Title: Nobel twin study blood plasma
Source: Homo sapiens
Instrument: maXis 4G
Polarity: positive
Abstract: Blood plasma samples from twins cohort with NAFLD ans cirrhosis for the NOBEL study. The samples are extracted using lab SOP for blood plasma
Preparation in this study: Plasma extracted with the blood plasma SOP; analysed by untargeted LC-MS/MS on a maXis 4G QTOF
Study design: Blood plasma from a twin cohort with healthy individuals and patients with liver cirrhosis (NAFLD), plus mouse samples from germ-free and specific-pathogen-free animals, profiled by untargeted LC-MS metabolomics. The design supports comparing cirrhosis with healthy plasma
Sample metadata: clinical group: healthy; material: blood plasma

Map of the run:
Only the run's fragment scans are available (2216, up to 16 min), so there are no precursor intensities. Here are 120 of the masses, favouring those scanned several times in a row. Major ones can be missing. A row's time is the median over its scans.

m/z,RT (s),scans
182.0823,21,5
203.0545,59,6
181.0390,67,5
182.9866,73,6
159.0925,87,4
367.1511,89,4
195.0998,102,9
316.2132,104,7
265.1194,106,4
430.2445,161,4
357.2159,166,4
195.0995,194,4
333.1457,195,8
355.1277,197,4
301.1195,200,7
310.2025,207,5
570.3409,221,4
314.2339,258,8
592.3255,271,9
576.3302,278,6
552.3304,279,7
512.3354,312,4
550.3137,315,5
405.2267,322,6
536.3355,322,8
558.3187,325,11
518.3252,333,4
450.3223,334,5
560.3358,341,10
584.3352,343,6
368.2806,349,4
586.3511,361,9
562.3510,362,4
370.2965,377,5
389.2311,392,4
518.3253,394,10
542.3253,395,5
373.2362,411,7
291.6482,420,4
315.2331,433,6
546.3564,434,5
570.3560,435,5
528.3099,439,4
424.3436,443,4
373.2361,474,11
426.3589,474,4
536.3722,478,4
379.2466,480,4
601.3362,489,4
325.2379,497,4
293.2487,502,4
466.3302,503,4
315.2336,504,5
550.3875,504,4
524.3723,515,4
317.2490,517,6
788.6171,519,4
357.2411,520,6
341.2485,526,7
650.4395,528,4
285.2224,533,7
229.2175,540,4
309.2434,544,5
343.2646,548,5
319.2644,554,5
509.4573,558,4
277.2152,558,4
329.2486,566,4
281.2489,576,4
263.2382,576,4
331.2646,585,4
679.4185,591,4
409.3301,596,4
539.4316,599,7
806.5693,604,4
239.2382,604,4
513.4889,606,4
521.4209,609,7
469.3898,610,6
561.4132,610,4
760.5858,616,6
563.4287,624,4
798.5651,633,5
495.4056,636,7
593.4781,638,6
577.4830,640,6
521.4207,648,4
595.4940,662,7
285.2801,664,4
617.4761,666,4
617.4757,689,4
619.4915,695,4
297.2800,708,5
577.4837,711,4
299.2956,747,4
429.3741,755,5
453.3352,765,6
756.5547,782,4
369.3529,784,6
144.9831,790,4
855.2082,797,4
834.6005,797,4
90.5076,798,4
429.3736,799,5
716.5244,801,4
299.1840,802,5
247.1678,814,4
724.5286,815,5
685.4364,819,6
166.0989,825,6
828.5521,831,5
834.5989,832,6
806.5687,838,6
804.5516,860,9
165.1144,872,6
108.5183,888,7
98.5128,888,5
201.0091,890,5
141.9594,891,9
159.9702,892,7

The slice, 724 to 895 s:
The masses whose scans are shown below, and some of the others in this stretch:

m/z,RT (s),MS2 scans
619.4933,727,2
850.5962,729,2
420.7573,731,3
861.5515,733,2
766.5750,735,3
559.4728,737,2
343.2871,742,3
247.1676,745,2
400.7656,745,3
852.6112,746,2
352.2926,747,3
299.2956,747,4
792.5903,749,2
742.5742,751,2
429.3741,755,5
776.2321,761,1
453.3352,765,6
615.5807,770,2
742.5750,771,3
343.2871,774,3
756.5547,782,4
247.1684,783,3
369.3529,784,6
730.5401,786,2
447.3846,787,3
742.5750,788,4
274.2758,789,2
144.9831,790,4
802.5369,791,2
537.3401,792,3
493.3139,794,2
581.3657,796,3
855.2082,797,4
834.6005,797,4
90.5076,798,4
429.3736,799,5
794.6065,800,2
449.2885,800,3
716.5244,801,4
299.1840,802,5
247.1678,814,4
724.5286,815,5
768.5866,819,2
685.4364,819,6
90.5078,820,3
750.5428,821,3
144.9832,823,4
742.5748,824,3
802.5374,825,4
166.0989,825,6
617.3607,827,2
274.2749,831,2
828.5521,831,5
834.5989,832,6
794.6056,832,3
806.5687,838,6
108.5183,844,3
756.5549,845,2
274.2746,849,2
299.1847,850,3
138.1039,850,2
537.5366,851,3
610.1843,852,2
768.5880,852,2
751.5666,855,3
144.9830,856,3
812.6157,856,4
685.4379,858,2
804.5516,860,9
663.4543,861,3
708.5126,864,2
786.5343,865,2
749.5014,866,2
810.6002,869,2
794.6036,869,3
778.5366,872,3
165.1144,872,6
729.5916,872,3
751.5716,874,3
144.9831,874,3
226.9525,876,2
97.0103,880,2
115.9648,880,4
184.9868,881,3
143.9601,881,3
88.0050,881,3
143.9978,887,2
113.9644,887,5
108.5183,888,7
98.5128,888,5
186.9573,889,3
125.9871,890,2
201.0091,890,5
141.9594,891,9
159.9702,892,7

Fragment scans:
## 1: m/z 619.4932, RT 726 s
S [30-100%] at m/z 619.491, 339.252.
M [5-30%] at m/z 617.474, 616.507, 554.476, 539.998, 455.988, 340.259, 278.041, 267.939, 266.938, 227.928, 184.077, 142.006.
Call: Ion formula probably C36H68NaO6+. This scan alone may not settle the call.

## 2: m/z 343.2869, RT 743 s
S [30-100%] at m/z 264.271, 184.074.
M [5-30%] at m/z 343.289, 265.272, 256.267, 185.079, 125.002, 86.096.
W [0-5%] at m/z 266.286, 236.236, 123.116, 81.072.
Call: Tentative formulas, best first: C21H35N4+, score 0.10. Low-mass fragments fit 86.096 C5H12N+.

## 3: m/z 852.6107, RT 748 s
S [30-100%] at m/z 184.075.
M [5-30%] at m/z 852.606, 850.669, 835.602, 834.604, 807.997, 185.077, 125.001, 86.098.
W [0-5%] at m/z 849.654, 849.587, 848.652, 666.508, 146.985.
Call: Ion C48H87NO9P+, likely [M+H]+ of C48H86NO9P; structure open.
Assigned peaks:
  852.606 = C48H87NO9P+ precursor
  834.604 = C48H85NO8P+ (loss of H2O)
  666.508 = C35H73NO8P+ (loss of C13H14O)
  184.075 = C5H15NO4P+
  125.001 = C2H6O4P+
  86.098 = C5H12N+

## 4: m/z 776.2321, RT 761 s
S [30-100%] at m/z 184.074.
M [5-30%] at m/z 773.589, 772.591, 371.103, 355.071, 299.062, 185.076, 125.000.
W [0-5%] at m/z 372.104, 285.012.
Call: Likely siloxane background ion. This scan alone may not settle the call.

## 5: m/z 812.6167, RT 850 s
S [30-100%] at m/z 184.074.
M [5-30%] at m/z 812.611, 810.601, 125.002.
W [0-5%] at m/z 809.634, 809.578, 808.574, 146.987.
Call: Ion C46H87NO8P+, likely [M+H]+ of C46H86NO8P; structure open. Likely class: Glycerophospholipids.
Assigned peaks:
  812.611 = C46H87NO8P+ precursor
  184.074 = C5H15NO4P+

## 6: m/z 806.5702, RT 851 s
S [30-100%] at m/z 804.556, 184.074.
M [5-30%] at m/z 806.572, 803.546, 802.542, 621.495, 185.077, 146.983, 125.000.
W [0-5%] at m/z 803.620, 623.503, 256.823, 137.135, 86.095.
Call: Ion C46H81NO8P+, likely [M+H]+ of C46H80NO8P; structure open. Likely class: Glycerophospholipids.
Assigned peaks:
  806.572 = C46H81NO8P+ precursor
  621.495 = C41H65O4+
  184.074 = C5H15NO4P+
  125.000 = C2H6O4P+

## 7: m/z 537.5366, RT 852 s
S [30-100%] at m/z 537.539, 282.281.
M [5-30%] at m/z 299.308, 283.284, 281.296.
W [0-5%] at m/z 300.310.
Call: Tentatively N-[2-(hexadecanoylamino)ethyl]hexadecanamide, CCCCCCCCCCCCCCCC(=O)NCCNC(=O)CCCCCCCCCCCCCCC or a related isomer (C34H68N2O2, [M+H]+). Likely class: Fatty Acyls.
Assigned peaks:
  537.539 = C34H69N2O2+ precursor
  299.308 = C18H39N2O+
  282.281 = C18H36NO+
  281.296 = C18H37N2+

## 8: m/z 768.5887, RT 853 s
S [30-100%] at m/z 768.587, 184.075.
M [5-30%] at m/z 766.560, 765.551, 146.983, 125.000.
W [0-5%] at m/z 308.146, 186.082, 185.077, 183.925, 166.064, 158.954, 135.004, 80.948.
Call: Ion C44H83NO7P+, likely [M+H]+ of C44H82NO7P; structure open. Likely class: Glycerophospholipids.
Assigned peaks:
  768.587 = C44H83NO7P+ precursor
  184.075 = C5H15NO4P+
  166.064 = C5H13NO3P+
  125.000 = C2H6O4P+

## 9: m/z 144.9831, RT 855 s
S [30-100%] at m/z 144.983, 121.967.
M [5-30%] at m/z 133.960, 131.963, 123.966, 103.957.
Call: Likely inorganic or metal-containing ion.

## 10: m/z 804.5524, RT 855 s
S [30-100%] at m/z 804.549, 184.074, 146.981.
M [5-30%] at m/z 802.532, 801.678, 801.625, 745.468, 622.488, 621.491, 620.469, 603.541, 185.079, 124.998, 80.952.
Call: Probably PC 38:7, C46H78NO8P, as [M+H]+.
Assigned peaks:
  804.549 = C46H79NO8P+ precursor
  184.074 = C5H15NO4P+

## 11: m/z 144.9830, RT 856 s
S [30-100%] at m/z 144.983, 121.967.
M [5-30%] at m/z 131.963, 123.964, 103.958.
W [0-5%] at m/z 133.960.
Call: Likely inorganic or metal-containing ion.

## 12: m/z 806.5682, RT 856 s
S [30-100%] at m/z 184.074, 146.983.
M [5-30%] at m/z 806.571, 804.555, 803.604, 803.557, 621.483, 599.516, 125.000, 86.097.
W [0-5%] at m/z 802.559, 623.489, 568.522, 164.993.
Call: Ion C46H81NO8P+, likely [M+H]+ of C46H80NO8P; structure open. Likely class: Glycerophospholipids.
Assigned peaks:
  806.571 = C46H81NO8P+ precursor
  621.483 = C34H70O7P+ (loss of C12H11NO)
  184.074 = C5H15NO4P+
  146.983 = C4H4O4P+
  125.000 = C2H6O4P+
  86.097 = C5H12N+

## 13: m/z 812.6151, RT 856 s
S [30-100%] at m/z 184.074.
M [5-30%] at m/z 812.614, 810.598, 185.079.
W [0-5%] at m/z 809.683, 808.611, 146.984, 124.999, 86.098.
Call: Probably PC 38:3, C46H86NO8P, as [M+H]+. This scan alone may not settle the call.
Assigned peaks:
  812.614 = C46H87NO8P+ precursor
  184.074 = C5H15NO4P+
  146.984 = C4H4O4P+
  86.098 = C5H12N+

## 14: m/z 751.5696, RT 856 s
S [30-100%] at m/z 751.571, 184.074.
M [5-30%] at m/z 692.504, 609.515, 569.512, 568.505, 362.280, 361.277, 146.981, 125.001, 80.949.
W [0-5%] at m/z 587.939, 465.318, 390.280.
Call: Ion formula probably C41H81N2NaO6P+.
Assigned peaks:
  751.571 = C41H81N2NaO6P+ precursor
  692.504 = C38H72NNaO6P+ (loss of C3H9N)

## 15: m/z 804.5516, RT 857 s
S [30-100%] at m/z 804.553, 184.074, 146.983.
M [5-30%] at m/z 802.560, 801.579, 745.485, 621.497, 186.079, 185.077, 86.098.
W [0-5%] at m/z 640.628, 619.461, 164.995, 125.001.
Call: Probably PC 38:7, C46H78NO8P, as [M+H]+. This scan alone may not settle the call.
Assigned peaks:
  804.553 = C46H79NO8P+ precursor
  745.485 = C43H70O8P+ (loss of C3H9N)
  184.074 = C5H15NO4P+
  164.995 = C4H6O5P+
  125.001 = C2H6O4P+

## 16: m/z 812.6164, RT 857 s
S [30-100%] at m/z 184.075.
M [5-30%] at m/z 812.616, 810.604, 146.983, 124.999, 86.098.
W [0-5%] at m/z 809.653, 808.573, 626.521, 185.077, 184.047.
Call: Probably PC 38:3, C46H86NO8P, as [M+H]+.
Assigned peaks:
  812.616 = C46H87NO8P+ precursor
  184.075 = C5H15NO4P+
  86.098 = C5H12N+

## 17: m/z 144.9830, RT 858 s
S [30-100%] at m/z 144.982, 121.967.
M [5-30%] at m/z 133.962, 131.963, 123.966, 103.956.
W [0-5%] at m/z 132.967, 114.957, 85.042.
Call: Likely inorganic or metal-containing ion.

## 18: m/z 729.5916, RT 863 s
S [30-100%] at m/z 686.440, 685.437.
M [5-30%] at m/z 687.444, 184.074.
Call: Ion formula C41H82N2O6P+; adduct and structure open. This scan alone may not settle the call. Much of the strong signal is not assigned to this ion.

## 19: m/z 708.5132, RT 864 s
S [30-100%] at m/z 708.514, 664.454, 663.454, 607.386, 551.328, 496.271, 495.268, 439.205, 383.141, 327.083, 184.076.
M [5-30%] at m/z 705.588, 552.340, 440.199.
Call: Tentative formulas, best first: C37H76NO7P2+, score 0.08. Precursor loses C2H7N to 663.454.

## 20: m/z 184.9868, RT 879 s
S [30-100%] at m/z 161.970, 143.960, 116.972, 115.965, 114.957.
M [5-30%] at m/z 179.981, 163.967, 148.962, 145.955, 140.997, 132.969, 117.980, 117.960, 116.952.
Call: Likely inorganic or metal-containing ion.

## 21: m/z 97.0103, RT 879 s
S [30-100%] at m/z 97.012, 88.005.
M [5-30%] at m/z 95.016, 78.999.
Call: Ion formula C2H3F2O2+; adduct and structure open. This scan alone may not settle the call.

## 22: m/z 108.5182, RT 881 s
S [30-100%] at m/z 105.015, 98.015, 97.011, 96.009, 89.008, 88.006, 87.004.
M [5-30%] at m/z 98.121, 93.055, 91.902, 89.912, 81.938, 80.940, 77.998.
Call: No annotation.

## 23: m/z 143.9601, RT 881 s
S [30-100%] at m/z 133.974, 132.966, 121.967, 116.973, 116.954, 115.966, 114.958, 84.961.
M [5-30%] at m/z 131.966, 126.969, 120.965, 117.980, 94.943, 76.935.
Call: Likely inorganic or metal-containing ion.

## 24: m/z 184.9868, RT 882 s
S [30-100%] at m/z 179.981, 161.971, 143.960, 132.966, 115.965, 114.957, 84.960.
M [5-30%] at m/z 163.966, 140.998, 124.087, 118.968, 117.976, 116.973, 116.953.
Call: Likely inorganic or metal-containing ion.

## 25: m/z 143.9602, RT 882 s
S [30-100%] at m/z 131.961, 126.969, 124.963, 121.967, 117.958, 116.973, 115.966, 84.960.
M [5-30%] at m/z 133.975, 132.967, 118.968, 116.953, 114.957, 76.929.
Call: Likely inorganic or metal-containing ion.

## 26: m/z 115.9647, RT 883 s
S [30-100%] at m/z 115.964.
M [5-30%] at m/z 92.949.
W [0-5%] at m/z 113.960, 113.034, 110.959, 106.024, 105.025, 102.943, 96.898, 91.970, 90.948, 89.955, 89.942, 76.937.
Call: Likely inorganic or metal-containing ion.

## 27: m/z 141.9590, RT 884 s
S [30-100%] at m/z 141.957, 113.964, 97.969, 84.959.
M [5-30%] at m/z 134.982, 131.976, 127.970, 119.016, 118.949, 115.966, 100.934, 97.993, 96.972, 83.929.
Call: Ion formula probably C4NO3S+. Another ion of the same compound would help confirm this.

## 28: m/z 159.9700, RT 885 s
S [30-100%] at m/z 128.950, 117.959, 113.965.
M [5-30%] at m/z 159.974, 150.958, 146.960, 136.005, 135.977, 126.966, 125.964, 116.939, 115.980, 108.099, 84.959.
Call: Ion formula probably C4H2NO4S+. This scan alone may not settle the call. Much of the strong signal is not assigned to this ion.

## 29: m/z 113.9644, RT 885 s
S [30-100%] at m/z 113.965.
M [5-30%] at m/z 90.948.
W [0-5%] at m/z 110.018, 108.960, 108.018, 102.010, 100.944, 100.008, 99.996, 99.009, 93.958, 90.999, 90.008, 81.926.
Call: Likely inorganic or metal-containing ion.

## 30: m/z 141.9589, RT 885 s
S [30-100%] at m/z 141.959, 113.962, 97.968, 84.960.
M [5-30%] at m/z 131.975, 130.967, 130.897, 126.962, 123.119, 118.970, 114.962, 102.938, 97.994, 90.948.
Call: Ion formula probably C4NO3S+. Another ion of the same compound would help confirm this.

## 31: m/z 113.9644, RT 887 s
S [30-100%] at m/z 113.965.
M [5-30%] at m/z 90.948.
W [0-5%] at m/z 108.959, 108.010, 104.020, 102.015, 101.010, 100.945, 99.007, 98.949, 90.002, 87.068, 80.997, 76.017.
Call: Likely inorganic or metal-containing ion.

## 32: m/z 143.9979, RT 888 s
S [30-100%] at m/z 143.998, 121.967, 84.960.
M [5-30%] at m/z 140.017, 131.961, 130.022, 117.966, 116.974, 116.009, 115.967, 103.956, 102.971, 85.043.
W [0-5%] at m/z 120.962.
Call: Likely inorganic or metal-containing ion.

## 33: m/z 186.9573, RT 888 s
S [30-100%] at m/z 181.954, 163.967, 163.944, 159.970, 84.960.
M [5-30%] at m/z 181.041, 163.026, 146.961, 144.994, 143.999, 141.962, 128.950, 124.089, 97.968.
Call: Likely inorganic or metal-containing ion.

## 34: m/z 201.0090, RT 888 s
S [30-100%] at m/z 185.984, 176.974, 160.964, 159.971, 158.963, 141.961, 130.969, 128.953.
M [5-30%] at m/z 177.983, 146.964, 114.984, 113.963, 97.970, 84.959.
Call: Likely inorganic or metal-containing ion.

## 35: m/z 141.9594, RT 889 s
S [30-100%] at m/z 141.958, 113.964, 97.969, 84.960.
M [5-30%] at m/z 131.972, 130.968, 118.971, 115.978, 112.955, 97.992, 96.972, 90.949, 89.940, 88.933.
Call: Precursor loses CO to 113.964, CO2 to 97.969.

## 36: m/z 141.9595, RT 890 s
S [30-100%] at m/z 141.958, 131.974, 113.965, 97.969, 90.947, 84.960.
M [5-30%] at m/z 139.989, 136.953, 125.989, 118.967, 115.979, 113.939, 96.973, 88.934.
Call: Ion formula probably C4NO3S+. Another ion of the same compound would help confirm this. Much of the strong signal is not assigned to this ion.

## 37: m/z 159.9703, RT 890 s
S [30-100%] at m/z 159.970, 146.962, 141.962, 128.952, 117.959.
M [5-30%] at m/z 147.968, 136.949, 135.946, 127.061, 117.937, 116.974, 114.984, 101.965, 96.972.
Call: Likely inorganic or metal-containing ion.

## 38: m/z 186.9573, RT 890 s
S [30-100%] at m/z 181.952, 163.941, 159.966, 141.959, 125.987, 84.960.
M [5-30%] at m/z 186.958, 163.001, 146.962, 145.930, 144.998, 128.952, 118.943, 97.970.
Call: Likely inorganic or metal-containing ion.

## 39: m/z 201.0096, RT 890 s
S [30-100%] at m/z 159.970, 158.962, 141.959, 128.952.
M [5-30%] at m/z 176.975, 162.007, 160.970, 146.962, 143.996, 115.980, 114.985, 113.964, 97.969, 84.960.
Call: Likely inorganic or metal-containing ion.

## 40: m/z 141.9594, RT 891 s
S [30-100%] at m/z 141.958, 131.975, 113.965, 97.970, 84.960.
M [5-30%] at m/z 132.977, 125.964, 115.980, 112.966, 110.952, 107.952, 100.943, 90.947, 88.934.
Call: Likely inorganic or metal-containing ion. This scan alone may not settle the call.

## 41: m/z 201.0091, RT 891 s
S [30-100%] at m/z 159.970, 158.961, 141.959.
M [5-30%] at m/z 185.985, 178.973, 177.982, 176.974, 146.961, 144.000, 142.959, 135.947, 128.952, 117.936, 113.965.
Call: Likely inorganic or metal-containing ion.

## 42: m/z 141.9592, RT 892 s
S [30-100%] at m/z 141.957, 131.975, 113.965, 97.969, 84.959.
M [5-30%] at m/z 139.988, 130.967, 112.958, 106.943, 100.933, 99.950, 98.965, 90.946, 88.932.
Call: Likely inorganic or metal-containing ion.

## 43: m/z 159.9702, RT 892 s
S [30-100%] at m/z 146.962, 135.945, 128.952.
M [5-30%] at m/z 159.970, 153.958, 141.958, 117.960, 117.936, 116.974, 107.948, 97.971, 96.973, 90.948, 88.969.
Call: Likely inorganic or metal-containing ion.

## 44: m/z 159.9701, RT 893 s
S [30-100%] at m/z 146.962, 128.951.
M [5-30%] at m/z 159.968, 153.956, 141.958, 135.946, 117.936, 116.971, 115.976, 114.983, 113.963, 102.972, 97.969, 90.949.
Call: Likely inorganic or metal-containing ion.

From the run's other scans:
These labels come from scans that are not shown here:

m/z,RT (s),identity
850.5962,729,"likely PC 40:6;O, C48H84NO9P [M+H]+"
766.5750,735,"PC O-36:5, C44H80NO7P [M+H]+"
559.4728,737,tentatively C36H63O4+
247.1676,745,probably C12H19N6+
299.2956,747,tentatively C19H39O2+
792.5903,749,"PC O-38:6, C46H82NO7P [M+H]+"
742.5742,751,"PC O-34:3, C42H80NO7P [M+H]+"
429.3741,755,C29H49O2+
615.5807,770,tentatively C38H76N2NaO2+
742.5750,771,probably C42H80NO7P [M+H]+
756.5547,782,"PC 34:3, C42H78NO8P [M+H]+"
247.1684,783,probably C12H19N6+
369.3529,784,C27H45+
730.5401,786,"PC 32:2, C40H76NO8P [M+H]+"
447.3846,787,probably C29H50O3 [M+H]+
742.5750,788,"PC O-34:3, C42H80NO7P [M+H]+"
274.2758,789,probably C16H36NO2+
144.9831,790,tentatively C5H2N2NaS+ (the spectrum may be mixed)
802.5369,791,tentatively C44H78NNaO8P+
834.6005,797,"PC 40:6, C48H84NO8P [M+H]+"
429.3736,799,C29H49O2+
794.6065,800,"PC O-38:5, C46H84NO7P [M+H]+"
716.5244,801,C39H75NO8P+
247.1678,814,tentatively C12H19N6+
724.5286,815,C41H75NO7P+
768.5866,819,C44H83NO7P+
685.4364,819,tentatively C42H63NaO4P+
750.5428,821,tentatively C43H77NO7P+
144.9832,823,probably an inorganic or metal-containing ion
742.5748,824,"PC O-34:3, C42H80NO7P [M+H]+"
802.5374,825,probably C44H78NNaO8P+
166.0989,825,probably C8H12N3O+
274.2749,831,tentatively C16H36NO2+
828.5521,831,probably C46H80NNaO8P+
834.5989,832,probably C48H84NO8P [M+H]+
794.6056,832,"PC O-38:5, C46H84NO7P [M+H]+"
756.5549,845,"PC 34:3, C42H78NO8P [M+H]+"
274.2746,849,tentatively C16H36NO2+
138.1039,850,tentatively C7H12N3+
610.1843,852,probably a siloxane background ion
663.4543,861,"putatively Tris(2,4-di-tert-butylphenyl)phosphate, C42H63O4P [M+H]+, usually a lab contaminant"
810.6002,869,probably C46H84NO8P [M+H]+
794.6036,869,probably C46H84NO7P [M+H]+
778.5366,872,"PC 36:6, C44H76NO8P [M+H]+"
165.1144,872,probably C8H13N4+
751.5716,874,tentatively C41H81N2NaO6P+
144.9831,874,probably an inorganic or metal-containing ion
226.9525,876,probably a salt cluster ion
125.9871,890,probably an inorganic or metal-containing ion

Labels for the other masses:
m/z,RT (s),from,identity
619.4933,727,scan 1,tentatively C36H68NaO6+
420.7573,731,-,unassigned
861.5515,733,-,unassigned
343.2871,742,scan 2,unassigned
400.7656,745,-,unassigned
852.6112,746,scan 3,probably C48H86NO9P [M+H]+
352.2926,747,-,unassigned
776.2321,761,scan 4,probably a siloxane background ion
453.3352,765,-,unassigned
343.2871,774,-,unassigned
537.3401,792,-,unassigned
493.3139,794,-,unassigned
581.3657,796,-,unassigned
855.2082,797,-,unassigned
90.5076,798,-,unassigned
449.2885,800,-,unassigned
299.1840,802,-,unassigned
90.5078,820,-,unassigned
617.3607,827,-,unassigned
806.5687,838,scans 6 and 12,probably C46H80NO8P [M+H]+
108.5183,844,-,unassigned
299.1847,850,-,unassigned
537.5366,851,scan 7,"tentatively N-[2-(hexadecanoylamino)ethyl]hexadecanamide or an isomer, C34H68N2O2 [M+H]+, usually a lab contaminant"
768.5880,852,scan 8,probably C44H82NO7P [M+H]+
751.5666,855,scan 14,tentatively C41H81N2NaO6P+
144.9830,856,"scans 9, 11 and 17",probably an inorganic or metal-containing ion
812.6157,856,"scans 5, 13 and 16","likely PC 38:3, C46H86NO8P [M+H]+"
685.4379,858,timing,"probably [M+Na]+ of the molecule that gives 663.4543 (putatively Tris(2,4-di-tert-butylphenyl)phosphate), usually a lab contaminant"
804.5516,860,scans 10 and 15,"likely PC 38:7, C46H78NO8P [M+H]+"
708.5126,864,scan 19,unassigned
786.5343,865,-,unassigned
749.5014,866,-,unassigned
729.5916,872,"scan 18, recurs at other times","probably C41H82N2O6P+ (the spectrum may be mixed) (perhaps background, or a peak's tail)"
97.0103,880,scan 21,probably C2H3F2O2+
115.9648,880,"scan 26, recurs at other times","probably an inorganic or metal-containing ion (perhaps background, or a peak's tail)"
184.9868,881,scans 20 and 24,probably an inorganic or metal-containing ion
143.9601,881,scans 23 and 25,probably an inorganic or metal-containing ion
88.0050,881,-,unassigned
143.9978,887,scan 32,probably an inorganic or metal-containing ion
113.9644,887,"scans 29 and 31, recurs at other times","probably an inorganic or metal-containing ion (perhaps background, or a peak's tail)"
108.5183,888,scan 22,unassigned
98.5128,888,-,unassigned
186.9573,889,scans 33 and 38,probably an inorganic or metal-containing ion
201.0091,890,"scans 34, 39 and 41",probably an inorganic or metal-containing ion
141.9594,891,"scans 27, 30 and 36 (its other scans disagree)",tentatively C4NO3S+
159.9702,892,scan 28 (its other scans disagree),tentatively C4H2NO4S+ (the spectrum may be mixed)

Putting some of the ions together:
- At 861 s, 2 masses probably come from one molecule, putatively Tris(2,4-di-tert-butylphenyl)phosphate (C42H63O4P), usually a lab contaminant: 663.4543 [M+H]+ and 685.4379 [M+Na]+.